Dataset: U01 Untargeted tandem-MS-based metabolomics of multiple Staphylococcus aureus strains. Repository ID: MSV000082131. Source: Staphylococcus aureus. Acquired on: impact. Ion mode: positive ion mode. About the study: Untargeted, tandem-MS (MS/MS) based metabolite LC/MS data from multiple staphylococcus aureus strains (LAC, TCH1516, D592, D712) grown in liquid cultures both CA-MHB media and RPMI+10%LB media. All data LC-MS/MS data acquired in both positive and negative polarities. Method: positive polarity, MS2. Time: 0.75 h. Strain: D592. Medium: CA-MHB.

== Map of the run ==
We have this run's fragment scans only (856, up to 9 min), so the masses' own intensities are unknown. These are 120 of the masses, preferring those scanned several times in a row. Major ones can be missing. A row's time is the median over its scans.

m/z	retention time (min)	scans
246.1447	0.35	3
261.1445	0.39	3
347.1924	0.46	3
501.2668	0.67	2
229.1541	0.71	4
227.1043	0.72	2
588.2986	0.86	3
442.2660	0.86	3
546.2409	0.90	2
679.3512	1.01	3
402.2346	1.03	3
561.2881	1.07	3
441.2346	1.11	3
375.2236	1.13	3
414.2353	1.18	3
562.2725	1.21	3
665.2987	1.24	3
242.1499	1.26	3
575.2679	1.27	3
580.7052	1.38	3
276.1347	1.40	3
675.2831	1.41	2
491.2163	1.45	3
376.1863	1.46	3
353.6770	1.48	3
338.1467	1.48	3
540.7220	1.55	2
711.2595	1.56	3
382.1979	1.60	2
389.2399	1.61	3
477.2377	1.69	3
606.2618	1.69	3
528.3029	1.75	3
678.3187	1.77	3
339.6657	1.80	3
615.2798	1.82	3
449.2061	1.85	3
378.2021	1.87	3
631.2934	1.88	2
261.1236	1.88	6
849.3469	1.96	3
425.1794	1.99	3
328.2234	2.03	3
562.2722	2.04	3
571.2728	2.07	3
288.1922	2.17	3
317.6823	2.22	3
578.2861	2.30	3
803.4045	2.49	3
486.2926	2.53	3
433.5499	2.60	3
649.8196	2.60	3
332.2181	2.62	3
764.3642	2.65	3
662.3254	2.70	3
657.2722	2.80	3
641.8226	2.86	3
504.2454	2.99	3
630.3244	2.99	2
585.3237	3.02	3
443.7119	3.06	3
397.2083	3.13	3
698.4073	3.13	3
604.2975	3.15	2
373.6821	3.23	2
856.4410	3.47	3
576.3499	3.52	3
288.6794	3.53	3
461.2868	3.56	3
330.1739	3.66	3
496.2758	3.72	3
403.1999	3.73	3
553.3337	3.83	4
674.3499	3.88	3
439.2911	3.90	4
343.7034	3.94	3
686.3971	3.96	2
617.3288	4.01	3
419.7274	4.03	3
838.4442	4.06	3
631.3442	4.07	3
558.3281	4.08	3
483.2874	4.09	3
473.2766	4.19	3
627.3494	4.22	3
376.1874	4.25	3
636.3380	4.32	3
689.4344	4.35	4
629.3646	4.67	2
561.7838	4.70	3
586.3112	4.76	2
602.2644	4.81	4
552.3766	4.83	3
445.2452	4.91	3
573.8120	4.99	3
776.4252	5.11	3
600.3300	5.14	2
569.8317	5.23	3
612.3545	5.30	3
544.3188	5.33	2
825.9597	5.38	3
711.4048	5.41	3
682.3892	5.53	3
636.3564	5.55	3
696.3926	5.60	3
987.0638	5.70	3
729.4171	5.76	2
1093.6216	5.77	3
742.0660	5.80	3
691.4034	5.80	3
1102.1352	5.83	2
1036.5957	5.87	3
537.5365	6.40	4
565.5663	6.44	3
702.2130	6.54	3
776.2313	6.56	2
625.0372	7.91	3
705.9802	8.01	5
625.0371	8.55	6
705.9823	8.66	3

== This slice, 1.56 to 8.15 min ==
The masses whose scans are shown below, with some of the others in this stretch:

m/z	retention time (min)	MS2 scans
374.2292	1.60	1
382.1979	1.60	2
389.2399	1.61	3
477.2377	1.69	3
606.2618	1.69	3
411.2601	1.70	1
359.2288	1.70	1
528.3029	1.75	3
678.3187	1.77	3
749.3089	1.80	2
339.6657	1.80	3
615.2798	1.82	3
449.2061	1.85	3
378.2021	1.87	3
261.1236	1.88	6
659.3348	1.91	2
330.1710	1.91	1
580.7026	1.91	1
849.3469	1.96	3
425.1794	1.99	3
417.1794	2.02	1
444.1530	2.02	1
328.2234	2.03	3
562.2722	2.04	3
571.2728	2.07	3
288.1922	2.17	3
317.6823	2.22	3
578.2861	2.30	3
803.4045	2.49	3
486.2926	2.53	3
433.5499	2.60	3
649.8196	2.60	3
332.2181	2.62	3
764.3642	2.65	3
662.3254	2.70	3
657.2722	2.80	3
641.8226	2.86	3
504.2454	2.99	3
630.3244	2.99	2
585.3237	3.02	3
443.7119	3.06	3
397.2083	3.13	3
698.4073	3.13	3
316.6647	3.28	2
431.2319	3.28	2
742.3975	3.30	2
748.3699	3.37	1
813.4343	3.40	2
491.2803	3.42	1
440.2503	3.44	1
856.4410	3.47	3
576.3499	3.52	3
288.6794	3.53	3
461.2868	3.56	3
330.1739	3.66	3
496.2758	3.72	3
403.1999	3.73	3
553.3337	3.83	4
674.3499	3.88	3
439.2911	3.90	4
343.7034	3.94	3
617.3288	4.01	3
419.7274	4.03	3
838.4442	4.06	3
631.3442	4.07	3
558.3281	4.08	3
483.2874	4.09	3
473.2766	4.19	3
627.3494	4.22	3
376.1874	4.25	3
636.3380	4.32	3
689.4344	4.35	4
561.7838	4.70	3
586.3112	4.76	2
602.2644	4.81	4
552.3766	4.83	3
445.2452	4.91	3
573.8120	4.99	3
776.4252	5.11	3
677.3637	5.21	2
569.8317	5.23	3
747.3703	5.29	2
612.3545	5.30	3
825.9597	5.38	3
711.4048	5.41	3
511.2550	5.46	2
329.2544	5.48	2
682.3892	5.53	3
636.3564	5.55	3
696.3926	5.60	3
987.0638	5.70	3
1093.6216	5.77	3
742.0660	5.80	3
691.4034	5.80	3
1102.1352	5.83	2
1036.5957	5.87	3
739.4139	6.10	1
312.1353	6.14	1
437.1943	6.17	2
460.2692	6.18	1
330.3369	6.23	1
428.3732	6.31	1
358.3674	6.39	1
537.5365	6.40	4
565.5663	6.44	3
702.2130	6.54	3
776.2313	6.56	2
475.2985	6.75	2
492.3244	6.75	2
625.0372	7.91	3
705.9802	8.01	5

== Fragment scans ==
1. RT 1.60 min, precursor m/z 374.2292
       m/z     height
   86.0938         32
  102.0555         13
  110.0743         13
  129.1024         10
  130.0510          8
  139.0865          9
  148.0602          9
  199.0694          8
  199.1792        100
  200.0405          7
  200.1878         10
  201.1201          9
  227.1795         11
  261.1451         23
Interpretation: Likely formula C17H31N3O6 ([M+H]+, ion C17H32N3O6+). Confidence 0.77.
Possible structures for C17H31N3O6 [M+H]+ (probability): Leu-Leu-Glu, CC(C)CC(N)C(=O)NC(CC(C)C)C(=O)NC(CCC(=O)O)C(=O)O: 14%; Ile-Ile-Glu, CCC(C)C(N)C(=O)NC(C(=O)NC(CCC(=O)O)C(=O)O)C(C)CC: 12%; Leu-Ile-Glu, CCC(C)C(NC(=O)C(N)CC(C)C)C(=O)NC(CCC(=O)O)C(=O)O: 12%; Ile-Leu-Glu, CCC(C)C(N)C(=O)NC(CC(C)C)C(=O)NC(CCC(=O)O)C(=O)O: 11%; none of these: 51%
Fragment ions: 102.0555 C4H8NO2+; 129.1024 C6H13N2O+; 139.0865 C7H11N2O+; 148.0602 C5H10NO4+; 199.0694 C8H11N2O4+; 199.1792 C11H23N2O+

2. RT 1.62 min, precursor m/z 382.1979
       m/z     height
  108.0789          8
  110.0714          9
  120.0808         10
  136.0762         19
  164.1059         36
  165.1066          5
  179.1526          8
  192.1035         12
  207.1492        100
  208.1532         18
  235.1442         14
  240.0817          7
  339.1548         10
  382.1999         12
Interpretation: Best ion formula, uncertain: C18H28N3O6+. Confidence 0.69.
Fragment ions: 108.0789 C7H10N+; 110.0714 C5H8N3+; 120.0808 C8H10N+; 136.0762 C8H10NO+; 164.1059 C10H14NO+; 179.1526 C11H19N2+; 207.1492 C12H19N2O+; 235.1442 C13H19N2O2+; 339.1548 C16H23N2O6+; 382.1999 C18H28N3O6+ (precursor)

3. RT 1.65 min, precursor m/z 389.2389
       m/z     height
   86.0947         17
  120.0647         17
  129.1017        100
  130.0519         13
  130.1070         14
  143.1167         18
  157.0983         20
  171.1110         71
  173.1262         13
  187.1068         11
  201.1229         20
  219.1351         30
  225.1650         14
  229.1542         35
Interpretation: Likely formula C17H32N4O6 ([M+H]+, ion C17H33N4O6+). Confidence 0.93. Class: Polypeptides. A better scan would help confirm this.
Fragment ions: 86.0947 C5H12N+; 120.0647 C4H10NO3+; 129.1017 C6H13N2O+; 143.1167 C7H15N2O+; 171.1110 C8H15N2O2+; 173.1262 C8H17N2O2+; 187.1068 C8H15N2O3+; 201.1229 C9H17N2O3+; 219.1351 C14H19O2+; 229.1542 C11H21N2O3+

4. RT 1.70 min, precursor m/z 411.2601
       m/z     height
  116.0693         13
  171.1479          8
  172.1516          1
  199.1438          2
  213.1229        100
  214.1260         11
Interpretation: Likely CC(C)C(N)C(=O)NC(C(=O)N1CCCC1C(=O)N1CCCC1C(=O)O)C(C)C or a close isomer (C20H34N4O5, [M+H]+). Confidence 0.78. Class: Polypeptides.
Fragment ions: 116.0693 C5H10NO2+; 171.1479 C9H19N2O+; 213.1229 C10H17N2O3+

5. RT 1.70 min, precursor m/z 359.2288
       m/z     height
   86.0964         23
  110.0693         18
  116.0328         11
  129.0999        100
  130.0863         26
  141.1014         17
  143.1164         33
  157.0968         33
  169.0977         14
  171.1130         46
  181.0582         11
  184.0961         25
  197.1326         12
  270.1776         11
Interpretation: Best ion formula, uncertain: C16H31N4O5+. A better scan would help confirm this. Confidence 0.78.
Fragment ions: 86.0964 C5H12N+; 116.0328 C4H6NO3+; 130.0863 C6H12NO2+; 141.1014 C7H13N2O+; 143.1164 C7H15N2O+; 157.0968 C7H13N2O2+; 169.0977 C8H13N2O2+; 171.1130 C8H15N2O2+; 184.0961 C9H14NO3+; 270.1776 C13H24N3O3+

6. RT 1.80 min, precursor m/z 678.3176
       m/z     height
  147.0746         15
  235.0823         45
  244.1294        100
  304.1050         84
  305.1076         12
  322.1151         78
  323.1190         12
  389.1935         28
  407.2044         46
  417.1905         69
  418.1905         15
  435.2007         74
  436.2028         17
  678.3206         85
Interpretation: Best ion formula, uncertain: C29H44N9O10+. Confidence 0.61.
Fragment ions: 235.0823 C10H11N4O3+; 678.3206 C29H44N9O10+ (precursor)

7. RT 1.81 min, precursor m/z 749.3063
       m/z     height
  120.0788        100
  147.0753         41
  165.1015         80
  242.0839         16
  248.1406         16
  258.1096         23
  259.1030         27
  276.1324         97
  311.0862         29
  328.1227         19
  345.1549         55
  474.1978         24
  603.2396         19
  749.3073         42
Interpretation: Best ion formula, uncertain: C32H45N8O13+. Confidence 0.59.
Possible structures for C32H44N8O13 [M+H]+ (probability): C=C(NC(=O)C(CCC(N)=O)NC(=O)C(N)Cc1ccccc1)C(=O)NC(CCC(=O)O)C(=O)NC(CCC(=O)O)C(=O)NC(CCC(N)=O)C(=O)O (in silico): 12%; none of these: 88%
Fragment ions: 120.0788 C8H10N+; 147.0753 C5H11N2O3+; 165.1015 C9H13N2O+; 248.1406 C18H18N+; 276.1324 C14H18N3O3+; 749.3073 C32H45N8O13+ (precursor)

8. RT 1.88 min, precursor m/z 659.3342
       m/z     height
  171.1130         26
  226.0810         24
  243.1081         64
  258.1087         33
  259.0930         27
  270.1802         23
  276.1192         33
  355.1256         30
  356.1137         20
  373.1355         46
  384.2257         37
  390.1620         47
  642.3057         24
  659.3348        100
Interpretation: Likely formula C27H46N8O11 ([M+H]+, ion C27H47N8O11+). Confidence 0.89.
Possible structures for C27H46N8O11 [M+H]+ (probability): CCC(C)C(N)C(=O)NCC(=O)NC(C(=O)NC(CC(N)=O)C(=O)NC(CCC(N)=O)C(=O)NC(CCC(=O)O)C(=O)O)C(C)C (in silico): 16%; none of these: 84%
Fragment ions: 171.1130 C8H15N2O2+; 270.1802 C13H24N3O3+; 373.1355 C14H21N4O8+; 384.2257 C22H30N3O3+; 642.3057 C27H44N7O11+; 659.3348 C27H47N8O11+ (precursor)

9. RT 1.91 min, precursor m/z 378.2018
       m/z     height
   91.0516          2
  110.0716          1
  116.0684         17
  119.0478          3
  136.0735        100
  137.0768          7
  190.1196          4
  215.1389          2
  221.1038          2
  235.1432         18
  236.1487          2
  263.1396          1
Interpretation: Likely Tyr-Val-Pro, CC(C)C(NC(=O)C(N)Cc1ccc(O)cc1)C(=O)N1CCCC1C(=O)O or a close isomer (C19H27N3O5, [M+H]+). Confidence 0.79. Class: Carboxylic acids and derivatives.
Fragment ions: 235.1432 C13H19N2O2+

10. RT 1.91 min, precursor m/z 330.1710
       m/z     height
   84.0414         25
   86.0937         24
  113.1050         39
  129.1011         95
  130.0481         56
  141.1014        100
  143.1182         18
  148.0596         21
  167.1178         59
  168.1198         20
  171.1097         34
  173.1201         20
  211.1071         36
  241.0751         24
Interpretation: Low-mass fragments fit 143.1182 C7H15N2O+.

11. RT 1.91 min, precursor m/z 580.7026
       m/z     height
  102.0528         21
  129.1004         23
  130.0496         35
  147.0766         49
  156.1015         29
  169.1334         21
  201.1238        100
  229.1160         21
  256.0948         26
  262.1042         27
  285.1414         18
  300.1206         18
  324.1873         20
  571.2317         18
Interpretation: Low-mass fragments fit 130.0496 C5H8NO3+.

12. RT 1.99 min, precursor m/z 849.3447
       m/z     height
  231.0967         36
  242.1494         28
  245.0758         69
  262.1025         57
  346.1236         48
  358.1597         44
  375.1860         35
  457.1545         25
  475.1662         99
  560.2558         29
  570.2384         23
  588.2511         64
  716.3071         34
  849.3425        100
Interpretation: Best ion formula, uncertain: C33H53N8O18+. Confidence 0.67.
Fragment ions: 242.1494 C11H20N3O3+; 849.3425 C33H53N8O18+ (precursor)

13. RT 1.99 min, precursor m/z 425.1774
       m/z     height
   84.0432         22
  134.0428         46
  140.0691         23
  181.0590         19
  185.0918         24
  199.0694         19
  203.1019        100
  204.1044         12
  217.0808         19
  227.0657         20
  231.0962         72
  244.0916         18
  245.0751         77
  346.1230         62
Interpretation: Not annotated.

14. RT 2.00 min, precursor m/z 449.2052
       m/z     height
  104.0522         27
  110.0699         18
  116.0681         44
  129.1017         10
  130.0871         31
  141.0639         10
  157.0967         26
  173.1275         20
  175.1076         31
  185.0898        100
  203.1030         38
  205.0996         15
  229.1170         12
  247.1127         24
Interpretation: [M+H]+ of C18H32N4O7S; a weak lead is CSCCC(NC(=O)C(NC(=O)C(N)C(C)O)C(C)O)C(=O)N1CCCC1C(=O)O or something close to it. Confidence 0.55. Class: Carboxylic acids and derivatives.
Fragment ions: 104.0522 C4H10NS+; 110.0699 C5H8N3+; 129.1017 C6H13N2O+; 141.0639 C6H9N2O2+; 157.0967 C7H13N2O2+; 173.1275 C8H17N2O2+; 175.1076 C7H15N2O3+; 185.0898 C8H13N2O3+; 203.1030 C8H15N2O4+; 229.1170 C10H17N2O4+; 247.1127 C15H19OS+

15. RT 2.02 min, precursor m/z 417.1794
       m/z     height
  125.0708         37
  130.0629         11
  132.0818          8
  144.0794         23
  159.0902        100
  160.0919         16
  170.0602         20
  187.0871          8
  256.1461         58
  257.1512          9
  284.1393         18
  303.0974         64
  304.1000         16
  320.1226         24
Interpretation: Likely O=C(O)CC(NC(=O)C(Cc1c[nH]c2ccccc12)NC(=O)C1CCCN1)C(=O)O or a close isomer (C20H24N4O6, [M+H]+). Confidence 0.75.
Fragment ions: 125.0708 C6H9N2O+; 144.0794 C10H10N+; 159.0902 C10H11N2+; 170.0602 C11H8NO+; 187.0871 C11H11N2O+; 303.0974 C15H15N2O5+; 320.1226 C15H18N3O5+

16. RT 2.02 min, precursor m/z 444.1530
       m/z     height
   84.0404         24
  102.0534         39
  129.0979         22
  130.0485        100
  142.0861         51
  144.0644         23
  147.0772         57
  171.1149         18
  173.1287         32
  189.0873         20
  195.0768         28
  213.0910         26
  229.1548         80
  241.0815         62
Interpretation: Low-mass fragments fit 102.0534 C4H8NO2+.

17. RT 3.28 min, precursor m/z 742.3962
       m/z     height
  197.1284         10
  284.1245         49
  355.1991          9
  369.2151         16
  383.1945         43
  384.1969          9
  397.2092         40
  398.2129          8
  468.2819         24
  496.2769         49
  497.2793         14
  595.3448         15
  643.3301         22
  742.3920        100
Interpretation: [M+H]+ of C33H55N7O12; a weak lead is CCC(C)C(NC(=O)C(CCC(=O)O)NC(=O)CNC(=O)C1CCCN1C(=O)C(N)C(C)C)C(=O)NC(C(=O)NC(CCC(=O)O)C(=O)O)C(C)C or something close to it. Confidence 0.62.
Fragment ions: 197.1284 C10H17N2O2+; 355.1991 C21H27N2O3+; 369.2151 C22H29N2O3+; 643.3301 C28H47N6O11+; 742.3920 C33H56N7O12+ (precursor)

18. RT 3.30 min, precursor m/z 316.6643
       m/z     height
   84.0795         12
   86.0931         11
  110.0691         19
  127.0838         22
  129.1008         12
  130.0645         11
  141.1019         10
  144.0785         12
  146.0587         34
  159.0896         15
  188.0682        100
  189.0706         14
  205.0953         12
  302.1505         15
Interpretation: Low-mass fragments fit 84.0795 C5H10N+.

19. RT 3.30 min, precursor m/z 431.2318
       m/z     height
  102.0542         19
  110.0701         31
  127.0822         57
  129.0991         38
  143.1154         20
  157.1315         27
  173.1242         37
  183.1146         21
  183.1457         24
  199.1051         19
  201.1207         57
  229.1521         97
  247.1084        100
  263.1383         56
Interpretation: Likely formula C19H34N4O5S ([M+H]+, ion C19H35N4O5S+). A better scan would help confirm this. Confidence 0.87.
Possible structures for C19H34N4O5S [M+H]+ (probability): CCC(C)C(NC(=O)C(C)N)C(=O)N1CCCC1C(=O)NC(CCSC)C(=O)O: 15%; CSCCC(NC(=O)C1CCCN1C(=O)C(CC(C)C)NC(=O)C(C)N)C(=O)O: 6%; none of these: 79%
Fragment ions: 102.0542 C4H8NO2+; 110.0701 C5H8N3+; 157.1315 C8H17N2O+; 183.1146 C14H15+; 199.1051 C9H15N2O3+; 201.1207 C9H17N2O3+; 229.1521 C11H21N2O3+; 247.1084 C10H19N2O3S+; 263.1383 C14H19N2O3+

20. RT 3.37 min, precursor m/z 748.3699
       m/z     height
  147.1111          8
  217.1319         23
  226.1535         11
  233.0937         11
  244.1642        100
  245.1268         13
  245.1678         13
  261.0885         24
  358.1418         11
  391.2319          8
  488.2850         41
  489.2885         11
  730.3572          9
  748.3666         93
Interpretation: Likely CSCCC(NC(=O)C(N)CCC(=O)O)C(=O)N1CCCC1C(=O)NC(Cc1ccccc1)C(=O)N1CCCC1C(=O)NC(CCCCN)C(=O)O or a close isomer (C35H53N7O9S, [M+H]+). Confidence 0.76. Class: Polypeptides.
Fragment ions: 147.1111 C6H15N2O2+; 217.1319 C13H17N2O+; 226.1535 C11H20N3O2+; 244.1642 C11H22N3O3+; 245.1268 C14H17N2O2+; 730.3572 C35H52N7O8S+; 748.3666 C35H54N7O9S+ (precursor)

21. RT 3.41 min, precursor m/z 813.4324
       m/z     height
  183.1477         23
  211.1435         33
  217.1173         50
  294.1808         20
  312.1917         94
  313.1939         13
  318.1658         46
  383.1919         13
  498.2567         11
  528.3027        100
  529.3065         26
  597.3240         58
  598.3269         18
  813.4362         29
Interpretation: Likely formula C36H60N8O13 ([M+H]+, ion C36H61N8O13+). Confidence 0.81.
Fragment ions: 183.1477 C10H19N2O+; 211.1435 C11H19N2O2+; 294.1808 C15H24N3O3+; 813.4362 C36H61N8O13+ (precursor)

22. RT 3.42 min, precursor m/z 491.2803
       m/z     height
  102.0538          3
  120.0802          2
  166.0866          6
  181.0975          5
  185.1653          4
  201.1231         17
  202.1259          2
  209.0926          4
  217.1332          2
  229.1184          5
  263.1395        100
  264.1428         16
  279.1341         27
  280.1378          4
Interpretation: Best ion formula, uncertain: C25H39N4O6+. Confidence 0.61.
Fragment ions: 166.0866 C9H12NO2+; 181.0975 C9H13N2O2+; 201.1231 C9H17N2O3+; 229.1184 C10H17N2O4+; 279.1341 C14H19N2O4+

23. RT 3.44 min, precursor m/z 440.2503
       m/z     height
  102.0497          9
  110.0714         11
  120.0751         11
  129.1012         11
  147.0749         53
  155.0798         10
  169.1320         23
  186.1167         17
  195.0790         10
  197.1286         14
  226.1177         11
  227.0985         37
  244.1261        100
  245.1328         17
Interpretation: Likely formula C20H33N5O6 ([M+H]+, ion C20H34N5O6+). A better scan would help confirm this. Confidence 0.90.
Possible structures for C20H33N5O6 [M+H]+ (probability): CC(C)C(NC(=O)C1CCCN1)C(=O)N1CCCC1C(=O)NC(CCC(N)=O)C(=O)O (in silico): 13%; none of these: 87%
Fragment ions: 110.0714 C5H8N3+; 120.0751 C3H10N3O2+; 129.1012 C6H13N2O+; 147.0749 C5H11N2O3+; 155.0798 C7H11N2O2+; 169.1320 C9H17N2O+; 195.0790 C14H11O+; 197.1286 C10H17N2O2+; 226.1177 C10H16N3O3+; 227.0985 C5H15N4O6+; 244.1261 C10H18N3O4+

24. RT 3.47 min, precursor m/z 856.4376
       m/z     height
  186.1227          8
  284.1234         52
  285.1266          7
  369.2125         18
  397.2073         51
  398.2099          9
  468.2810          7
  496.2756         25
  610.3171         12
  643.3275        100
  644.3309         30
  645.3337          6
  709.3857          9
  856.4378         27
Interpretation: Likely formula C37H61N9O14 ([M+H]+, ion C37H62N9O14+). Confidence 0.85. Class: Carboxylic acids and derivatives.
Possible structures for C37H61N9O14 [M+H]+ (probability): CCC(C)C(NC(=O)C(CCC(=O)O)NC(=O)CNC(=O)C1CCCN1C(=O)C(NC(=O)C(N)CC(N)=O)C(C)C)C(=O)NC(C(=O)NC(CCC(=O)O)C(=O)O)C(C)C (in silico): 7%; CC(C)CC(NC(=O)C(CCC(=O)O)NC(=O)CNC(=O)C1CCCN1C(=O)C(NC(=O)C(N)CC(N)=O)C(C)C)C(=O)NC(C(=O)NC(CCC(=O)O)C(=O)O)C(C)C (in silico): 4%; none of these: 89%
Fragment ions: 186.1227 C8H16N3O2+; 856.4378 C37H62N9O14+ (precursor)

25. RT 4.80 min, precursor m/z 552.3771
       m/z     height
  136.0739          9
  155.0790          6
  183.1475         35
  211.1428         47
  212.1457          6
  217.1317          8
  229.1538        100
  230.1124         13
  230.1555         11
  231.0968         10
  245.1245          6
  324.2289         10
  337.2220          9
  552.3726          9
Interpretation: Likely formula C28H49N5O6 ([M+H]+, ion C28H50N5O6+). Confidence 0.90.
Possible structures for C28H49N5O6 [M+H]+ (probability): CC(C)CC(N)C(=O)N1CCCC1C(=O)NC(CC(C)C)C(=O)N1CCCC1C(=O)NC(CC(C)C)C(=O)O: 11%; CCC(C)C(N)C(=O)N1CCCC1C(=O)NC(C(=O)N1CCCC1C(=O)NC(C(=O)O)C(C)CC)C(C)CC (in silico): 4%; none of these: 85%
Fragment ions: 183.1475 C10H19N2O+; 211.1428 C11H19N2O2+; 217.1317 C13H17N2O+; 229.1538 C11H21N2O3+; 230.1124 C9H16N3O4+; 231.0968 C9H15N2O5+; 324.2289 C17H30N3O3+; 337.2220 C17H29N4O3+; 552.3726 C28H50N5O6+ (precursor)

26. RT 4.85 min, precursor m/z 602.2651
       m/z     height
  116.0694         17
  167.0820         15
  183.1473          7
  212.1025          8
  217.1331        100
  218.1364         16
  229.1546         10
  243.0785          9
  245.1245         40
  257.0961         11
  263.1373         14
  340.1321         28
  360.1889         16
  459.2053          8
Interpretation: Likely formula C29H39N5O7S ([M+H]+, ion C29H40N5O7S+). Confidence 0.96.
Possible structures for C29H39N5O7S [M+H]+ (probability): CSCCC(NC(=O)C1CCC(=O)N1)C(=O)N1CCCC1C(=O)NC(Cc1ccccc1)C(=O)N1CCCC1C(=O)O (in silico): 22%; none of these: 78%
Fragment ions: 116.0694 C5H10NO2+; 167.0820 C8H11N2O2+; 183.1473 C10H19N2O+; 212.1025 C9H14N3O3+; 217.1331 C13H17N2O+; 229.1546 C11H21N2O3+; 263.1373 C14H19N2O3+

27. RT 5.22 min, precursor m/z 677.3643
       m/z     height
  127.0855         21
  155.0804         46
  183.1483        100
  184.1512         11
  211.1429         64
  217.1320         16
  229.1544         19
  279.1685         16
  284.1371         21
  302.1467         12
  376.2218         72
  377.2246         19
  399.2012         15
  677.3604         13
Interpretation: Likely formula C36H48N6O7 ([M+H]+, ion C36H49N6O7+). Confidence 0.96. Class: Polypeptides.
Fragment ions: 127.0855 C6H11N2O+; 155.0804 C7H11N2O2+; 183.1483 C10H19N2O+; 211.1429 C11H19N2O2+; 217.1320 C13H17N2O+; 229.1544 C11H21N2O3+; 279.1685 C15H23N2O3+; 284.1371 C16H18N3O2+; 376.2218 C20H30N3O4+; 677.3604 C36H49N6O7+ (precursor)

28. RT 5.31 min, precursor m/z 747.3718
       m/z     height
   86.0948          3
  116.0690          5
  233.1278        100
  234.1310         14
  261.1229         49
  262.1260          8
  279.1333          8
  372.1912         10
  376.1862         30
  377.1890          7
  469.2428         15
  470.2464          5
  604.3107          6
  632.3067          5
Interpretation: Likely formula C39H50N6O9 ([M+H]+, ion C39H51N6O9+). Confidence 0.96. Class: Polypeptides.
Fragment ions: 116.0690 C5H10NO2+; 233.1278 C13H17N2O2+; 261.1229 C14H17N2O3+; 632.3067 C34H42N5O7+

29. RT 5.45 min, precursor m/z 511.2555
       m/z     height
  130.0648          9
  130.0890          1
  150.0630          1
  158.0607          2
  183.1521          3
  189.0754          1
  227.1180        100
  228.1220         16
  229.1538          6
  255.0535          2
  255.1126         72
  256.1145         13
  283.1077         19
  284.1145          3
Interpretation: Likely formula C27H34N4O6 ([M+H]+, ion C27H35N4O6+). Confidence 0.95.
Fragment ions: 130.0648 C9H8N+; 227.1180 C14H15N2O+; 229.1538 C11H21N2O3+; 255.1126 C15H15N2O2+; 283.1077 C16H15N2O3+

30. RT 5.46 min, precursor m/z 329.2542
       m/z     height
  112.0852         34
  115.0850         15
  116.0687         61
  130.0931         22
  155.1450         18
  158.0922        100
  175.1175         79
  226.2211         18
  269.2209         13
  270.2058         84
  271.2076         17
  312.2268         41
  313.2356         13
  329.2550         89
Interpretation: Putatively C10:0 N-Acyl Arginine (C16H32N4O3, [M+H]+): CCCCCCCCCC(=O)NC(CCCN=C(N)N)C(=O)O.
Fragment ions: 112.0852 C5H10N3+; 115.0850 C5H11N2O+; 158.0922 C6H12N3O2+ (*C(CCCN=C(N)N)C(=O)O); 175.1175 C6H15N4O2+ (*NC(CCCN=C(N)N)C(=O)O); 269.2209 C15H29N2O2+; 270.2058 C15H28NO3+ (*CCCC(NC(=O)CCCCCCCCC)C(=O)O); 312.2268 C16H30N3O3+; 329.2550 C16H33N4O3+ (precursor)

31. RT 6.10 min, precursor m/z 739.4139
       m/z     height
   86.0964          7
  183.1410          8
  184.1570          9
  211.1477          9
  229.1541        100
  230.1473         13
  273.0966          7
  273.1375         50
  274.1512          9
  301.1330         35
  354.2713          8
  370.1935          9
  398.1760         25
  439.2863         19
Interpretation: Likely formula C37H54N8O8 ([M+H]+, ion C37H55N8O8+). A better scan would help confirm this. Confidence 0.76.
Fragment ions: 86.0964 C5H12N+; 211.1477 C16H19+; 229.1541 C11H21N2O3+

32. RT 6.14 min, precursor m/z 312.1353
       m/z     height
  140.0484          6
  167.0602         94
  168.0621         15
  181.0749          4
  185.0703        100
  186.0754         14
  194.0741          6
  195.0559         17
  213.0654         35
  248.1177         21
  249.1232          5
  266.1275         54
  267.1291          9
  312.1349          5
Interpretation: Tentatively CC(C)C(NC(=O)c1cc2c(cn1)[nH]c1ccccc12)C(=O)O (C17H17N3O3, [M+H]+). Confidence 0.58.
Possible structures for C17H17N3O3 [M+H]+ (probability): CC(C)C(NC(=O)c1cc2c(cn1)[nH]c1ccccc12)C(=O)O: 58%; CC(C)C(NC(=O)c1nccc2c1[nH]c1ccccc12)C(=O)O (in silico): 5%; none of these: 37%
Fragment ions: 140.0484 C10H6N+; 167.0602 C11H7N2+; 181.0749 C12H9N2+; 185.0703 C11H9N2O+; 195.0559 C12H7N2O+; 213.0654 C12H9N2O2+; 248.1177 C16H14N3+; 266.1275 C16H16N3O+; 312.1349 C17H18N3O3+ (precursor)

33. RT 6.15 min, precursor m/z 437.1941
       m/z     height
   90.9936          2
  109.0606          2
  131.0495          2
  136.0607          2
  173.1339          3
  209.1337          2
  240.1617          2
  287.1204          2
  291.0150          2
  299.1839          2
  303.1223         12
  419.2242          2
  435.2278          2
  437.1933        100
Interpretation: Composition C24H30NaO6+; not identified further. A better scan would help confirm this.

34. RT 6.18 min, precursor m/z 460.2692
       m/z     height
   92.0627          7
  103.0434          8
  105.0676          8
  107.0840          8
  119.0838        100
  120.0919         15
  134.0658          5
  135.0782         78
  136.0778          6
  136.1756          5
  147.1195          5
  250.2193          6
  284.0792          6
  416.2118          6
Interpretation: Composition C26H38NO6+; not identified further. A better scan would help confirm this. Confidence 0.95.
Fragment ions: 107.0840 C8H11+; 119.0838 C9H11+

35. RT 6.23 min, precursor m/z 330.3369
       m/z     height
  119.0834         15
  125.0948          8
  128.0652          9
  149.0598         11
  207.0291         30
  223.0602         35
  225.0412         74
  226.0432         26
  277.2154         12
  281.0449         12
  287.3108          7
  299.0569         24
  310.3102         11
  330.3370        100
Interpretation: Best ion formula, uncertain: C20H44NO2+. Some main peaks are unassigned, so the spectrum may be mixed.

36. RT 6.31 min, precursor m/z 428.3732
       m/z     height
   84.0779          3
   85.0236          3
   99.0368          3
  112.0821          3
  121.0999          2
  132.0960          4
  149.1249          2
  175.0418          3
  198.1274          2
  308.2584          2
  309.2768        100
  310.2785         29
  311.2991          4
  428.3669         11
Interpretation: Candidate ion formulas, none certain: C25H50NO4+, score 0.57. If right, neutral C25H49NO4, [M+H]+.

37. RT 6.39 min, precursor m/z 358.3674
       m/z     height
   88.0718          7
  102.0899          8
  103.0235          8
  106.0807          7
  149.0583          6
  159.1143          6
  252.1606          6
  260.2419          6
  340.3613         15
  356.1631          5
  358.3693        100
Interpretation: Best ion formula, uncertain: C22H48NO2+.

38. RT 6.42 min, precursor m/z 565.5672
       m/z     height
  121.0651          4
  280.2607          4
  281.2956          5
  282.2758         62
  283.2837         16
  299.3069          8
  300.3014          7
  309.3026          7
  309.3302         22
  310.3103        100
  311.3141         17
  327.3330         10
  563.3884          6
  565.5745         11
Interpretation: Likely N-[2-(hexadecanoylamino)ethyl]octadecanamide, CCCCCCCCCCCCCCCCCC(=O)NCCNC(=O)CCCCCCCCCCCCCCC or a close isomer (C36H72N2O2, [M+H]+). Confidence 0.72.
Fragment ions: 280.2607 C18H34NO+; 281.2956 C18H37N2+; 282.2758 C18H36NO+; 310.3103 C20H40NO+; 327.3330 C20H43N2O+

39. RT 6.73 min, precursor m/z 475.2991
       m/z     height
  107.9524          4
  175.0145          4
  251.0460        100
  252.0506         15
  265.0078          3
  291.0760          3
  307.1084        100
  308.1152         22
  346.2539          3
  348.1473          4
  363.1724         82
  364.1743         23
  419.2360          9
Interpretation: Likely formula C28H43O4P ([M+H]+, ion C28H44O4P+). Confidence 0.90. Class: Organic phosphoric acids and derivatives.
Fragment ions: 307.1084 C16H20O4P+; 363.1724 C20H28O4P+; 419.2360 C24H36O4P+

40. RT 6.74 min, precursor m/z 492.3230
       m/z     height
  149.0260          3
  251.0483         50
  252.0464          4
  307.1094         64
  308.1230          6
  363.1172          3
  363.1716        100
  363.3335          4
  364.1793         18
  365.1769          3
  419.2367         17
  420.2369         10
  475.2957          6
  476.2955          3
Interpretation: Appears at about the same time as scan 39, and together they fit one molecule, C28H43O4P, as [M+H]+ there and [M+NH4]+ here. Tentatively bis(2,4-ditert-butylphenyl) hydrogen phosphate, CC(C)(C)c1ccc(OP(=O)(O)Oc2ccc(C(C)(C)C)cc2C(C)(C)C)c(C(C)(C)C)c1 (C28H43O4P, [M+NH4]+). Confidence 0.63. Class: Organic phosphoric acids and derivatives.
Possible structures for C28H43O4P [M+NH4]+ (probability): bis(2,4-ditert-butylphenyl) hydrogen phosphate, CC(C)(C)c1ccc(OP(=O)(O)Oc2ccc(C(C)(C)C)cc2C(C)(C)C)c(C(C)(C)C)c1: 63%; bis(2,6-ditert-butylphenyl) hydrogen phosphate, CC(C)(C)c1cccc(C(C)(C)C)c1OP(=O)(O)Oc1c(C(C)(C)C)cccc1C(C)(C)C: 4%; bis(3,5-ditert-butylphenyl) hydrogen phosphate, CC(C)(C)c1cc(OP(=O)(O)Oc2cc(C(C)(C)C)cc(C(C)(C)C)c2)cc(C(C)(C)C)c1: 3%; none of these: 30%
Fragment ions: 307.1094 C16H20O4P+; 363.1716 C20H28O4P+; 475.2957 C28H44O4P+

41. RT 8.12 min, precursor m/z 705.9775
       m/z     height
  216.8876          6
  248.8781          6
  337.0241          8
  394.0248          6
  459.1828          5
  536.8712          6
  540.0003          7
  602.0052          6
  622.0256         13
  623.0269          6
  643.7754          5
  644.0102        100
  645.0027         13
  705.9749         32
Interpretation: Formula only (level 4): C19H22FNO20S2, [M+K]+.
Fragment ions: 622.0256 C19H21KNO20+; 705.9749 C19H22FKNO20S2+ (precursor)

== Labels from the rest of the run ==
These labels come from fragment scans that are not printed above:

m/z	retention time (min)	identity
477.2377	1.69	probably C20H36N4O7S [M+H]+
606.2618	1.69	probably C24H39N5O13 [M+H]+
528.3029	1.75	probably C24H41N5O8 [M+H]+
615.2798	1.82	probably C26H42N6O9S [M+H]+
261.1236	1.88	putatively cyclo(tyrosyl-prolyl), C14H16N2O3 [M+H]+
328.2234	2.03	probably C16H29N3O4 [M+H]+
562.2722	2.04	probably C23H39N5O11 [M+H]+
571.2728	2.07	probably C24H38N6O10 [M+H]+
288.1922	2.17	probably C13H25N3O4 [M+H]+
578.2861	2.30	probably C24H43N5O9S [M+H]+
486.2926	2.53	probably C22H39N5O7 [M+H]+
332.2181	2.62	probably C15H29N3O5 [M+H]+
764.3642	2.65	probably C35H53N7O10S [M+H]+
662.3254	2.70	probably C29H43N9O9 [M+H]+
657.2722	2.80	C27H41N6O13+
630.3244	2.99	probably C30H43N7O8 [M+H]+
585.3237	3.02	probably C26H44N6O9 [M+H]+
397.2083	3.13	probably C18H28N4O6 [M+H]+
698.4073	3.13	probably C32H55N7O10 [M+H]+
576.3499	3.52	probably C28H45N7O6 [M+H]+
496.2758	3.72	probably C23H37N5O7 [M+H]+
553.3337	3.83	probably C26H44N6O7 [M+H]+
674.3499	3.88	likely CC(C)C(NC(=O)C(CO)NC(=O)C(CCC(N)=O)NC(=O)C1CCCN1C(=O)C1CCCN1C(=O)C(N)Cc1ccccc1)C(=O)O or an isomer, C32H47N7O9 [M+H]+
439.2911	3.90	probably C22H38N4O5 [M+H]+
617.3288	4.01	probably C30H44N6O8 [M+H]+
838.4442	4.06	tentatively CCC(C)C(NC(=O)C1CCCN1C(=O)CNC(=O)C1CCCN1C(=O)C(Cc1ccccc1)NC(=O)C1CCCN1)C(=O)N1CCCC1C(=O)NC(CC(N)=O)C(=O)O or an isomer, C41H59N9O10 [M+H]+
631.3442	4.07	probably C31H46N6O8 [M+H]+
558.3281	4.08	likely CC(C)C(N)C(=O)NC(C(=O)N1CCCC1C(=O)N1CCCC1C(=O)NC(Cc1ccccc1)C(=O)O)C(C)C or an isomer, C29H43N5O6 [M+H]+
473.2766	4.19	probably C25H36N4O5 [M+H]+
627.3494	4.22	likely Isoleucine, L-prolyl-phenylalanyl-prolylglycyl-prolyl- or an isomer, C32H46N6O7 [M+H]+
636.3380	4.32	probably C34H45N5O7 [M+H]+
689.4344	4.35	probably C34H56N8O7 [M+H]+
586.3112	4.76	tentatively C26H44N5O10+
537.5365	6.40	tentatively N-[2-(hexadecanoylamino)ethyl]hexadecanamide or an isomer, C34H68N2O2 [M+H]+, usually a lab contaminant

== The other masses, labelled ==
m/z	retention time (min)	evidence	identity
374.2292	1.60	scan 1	probably C17H31N3O6 [M+H]+
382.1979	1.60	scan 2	tentatively C18H28N3O6+
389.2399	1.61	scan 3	probably C17H32N4O6 [M+H]+
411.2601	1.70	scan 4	likely CC(C)C(N)C(=O)NC(C(=O)N1CCCC1C(=O)N1CCCC1C(=O)O)C(C)C or an isomer, C20H34N4O5 [M+H]+
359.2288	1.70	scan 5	tentatively C16H31N4O5+
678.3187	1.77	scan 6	tentatively C29H44N9O10+
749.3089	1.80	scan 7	tentatively C32H45N8O13+
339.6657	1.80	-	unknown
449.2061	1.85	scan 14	tentatively CSCCC(NC(=O)C(NC(=O)C(N)C(C)O)C(C)O)C(=O)N1CCCC1C(=O)O or an isomer, C18H32N4O7S [M+H]+
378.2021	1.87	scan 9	likely Tyr-Val-Pro or an isomer, C19H27N3O5 [M+H]+
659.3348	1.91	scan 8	probably C27H46N8O11 [M+H]+
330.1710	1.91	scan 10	unknown
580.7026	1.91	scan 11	unknown
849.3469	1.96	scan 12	tentatively C33H53N8O18+
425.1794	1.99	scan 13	unknown
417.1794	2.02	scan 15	likely O=C(O)CC(NC(=O)C(Cc1c[nH]c2ccccc12)NC(=O)C1CCCN1)C(=O)O or an isomer, C20H24N4O6 [M+H]+
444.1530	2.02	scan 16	unknown
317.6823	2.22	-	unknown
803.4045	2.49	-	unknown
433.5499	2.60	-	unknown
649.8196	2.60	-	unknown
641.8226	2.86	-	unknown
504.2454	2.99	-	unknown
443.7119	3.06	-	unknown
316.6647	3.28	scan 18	unknown
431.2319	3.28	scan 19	probably C19H34N4O5S [M+H]+
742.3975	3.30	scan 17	tentatively CCC(C)C(NC(=O)C(CCC(=O)O)NC(=O)CNC(=O)C1CCCN1C(=O)C(N)C(C)C)C(=O)NC(C(=O)NC(CCC(=O)O)C(=O)O)C(C)C or an isomer, C33H55N7O12 [M+H]+
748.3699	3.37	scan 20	likely CSCCC(NC(=O)C(N)CCC(=O)O)C(=O)N1CCCC1C(=O)NC(Cc1ccccc1)C(=O)N1CCCC1C(=O)NC(CCCCN)C(=O)O or an isomer, C35H53N7O9S [M+H]+
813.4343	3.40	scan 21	probably C36H60N8O13 [M+H]+
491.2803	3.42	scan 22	tentatively C25H39N4O6+
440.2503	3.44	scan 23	probably C20H33N5O6 [M+H]+
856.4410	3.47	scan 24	probably C37H61N9O14 [M+H]+
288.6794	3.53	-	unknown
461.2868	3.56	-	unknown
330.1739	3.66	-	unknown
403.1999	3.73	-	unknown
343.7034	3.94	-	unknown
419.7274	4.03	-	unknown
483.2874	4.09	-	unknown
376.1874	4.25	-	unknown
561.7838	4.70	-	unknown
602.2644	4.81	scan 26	probably C29H39N5O7S [M+H]+
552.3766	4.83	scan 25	probably C28H49N5O6 [M+H]+
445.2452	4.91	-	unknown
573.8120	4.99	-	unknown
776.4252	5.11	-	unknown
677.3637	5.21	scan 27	probably C36H48N6O7 [M+H]+
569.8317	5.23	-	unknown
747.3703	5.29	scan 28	probably C39H50N6O9 [M+H]+
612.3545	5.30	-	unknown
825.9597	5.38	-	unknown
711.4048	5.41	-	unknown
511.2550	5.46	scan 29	probably C27H34N4O6 [M+H]+
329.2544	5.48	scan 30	putatively C10:0 N-Acyl Arginine, C16H32N4O3 [M+H]+
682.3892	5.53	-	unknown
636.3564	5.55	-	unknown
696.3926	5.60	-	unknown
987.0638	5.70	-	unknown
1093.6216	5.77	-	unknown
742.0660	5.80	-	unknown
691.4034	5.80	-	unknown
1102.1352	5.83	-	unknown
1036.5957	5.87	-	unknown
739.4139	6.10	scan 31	probably C37H54N8O8 [M+H]+
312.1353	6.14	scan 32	tentatively CC(C)C(NC(=O)c1cc2c(cn1)[nH]c1ccccc12)C(=O)O, C17H17N3O3 [M+H]+
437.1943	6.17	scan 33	probably C24H30NaO6+
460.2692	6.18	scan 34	probably C26H38NO6+
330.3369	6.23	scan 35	tentatively C20H44NO2+ (the spectrum may be mixed)
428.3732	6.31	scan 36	unknown
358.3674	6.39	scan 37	tentatively C22H48NO2+
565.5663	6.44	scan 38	likely N-[2-(hexadecanoylamino)ethyl]octadecanamide or an isomer, C36H72N2O2 [M+H]+, usually a lab contaminant
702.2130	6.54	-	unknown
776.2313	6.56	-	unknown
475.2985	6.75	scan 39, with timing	probably [M+H]+ of the molecule that gives 492.3244 (C28H43O4P), usually a lab contaminant
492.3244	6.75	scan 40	tentatively bis(2,4-ditert-butylphenyl) hydrogen phosphate, C28H43O4P [M+NH4]+, usually a lab contaminant
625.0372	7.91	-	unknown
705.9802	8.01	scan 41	probably C19H22FNO20S2 [M+K]+

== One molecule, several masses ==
- At 6.75 min, 2 masses probably come from one molecule, tentatively bis(2,4-ditert-butylphenyl) hydrogen phosphate (C28H43O4P), usually a lab contaminant: 492.3244 [M+NH4]+ and 475.2985 [M+H]+.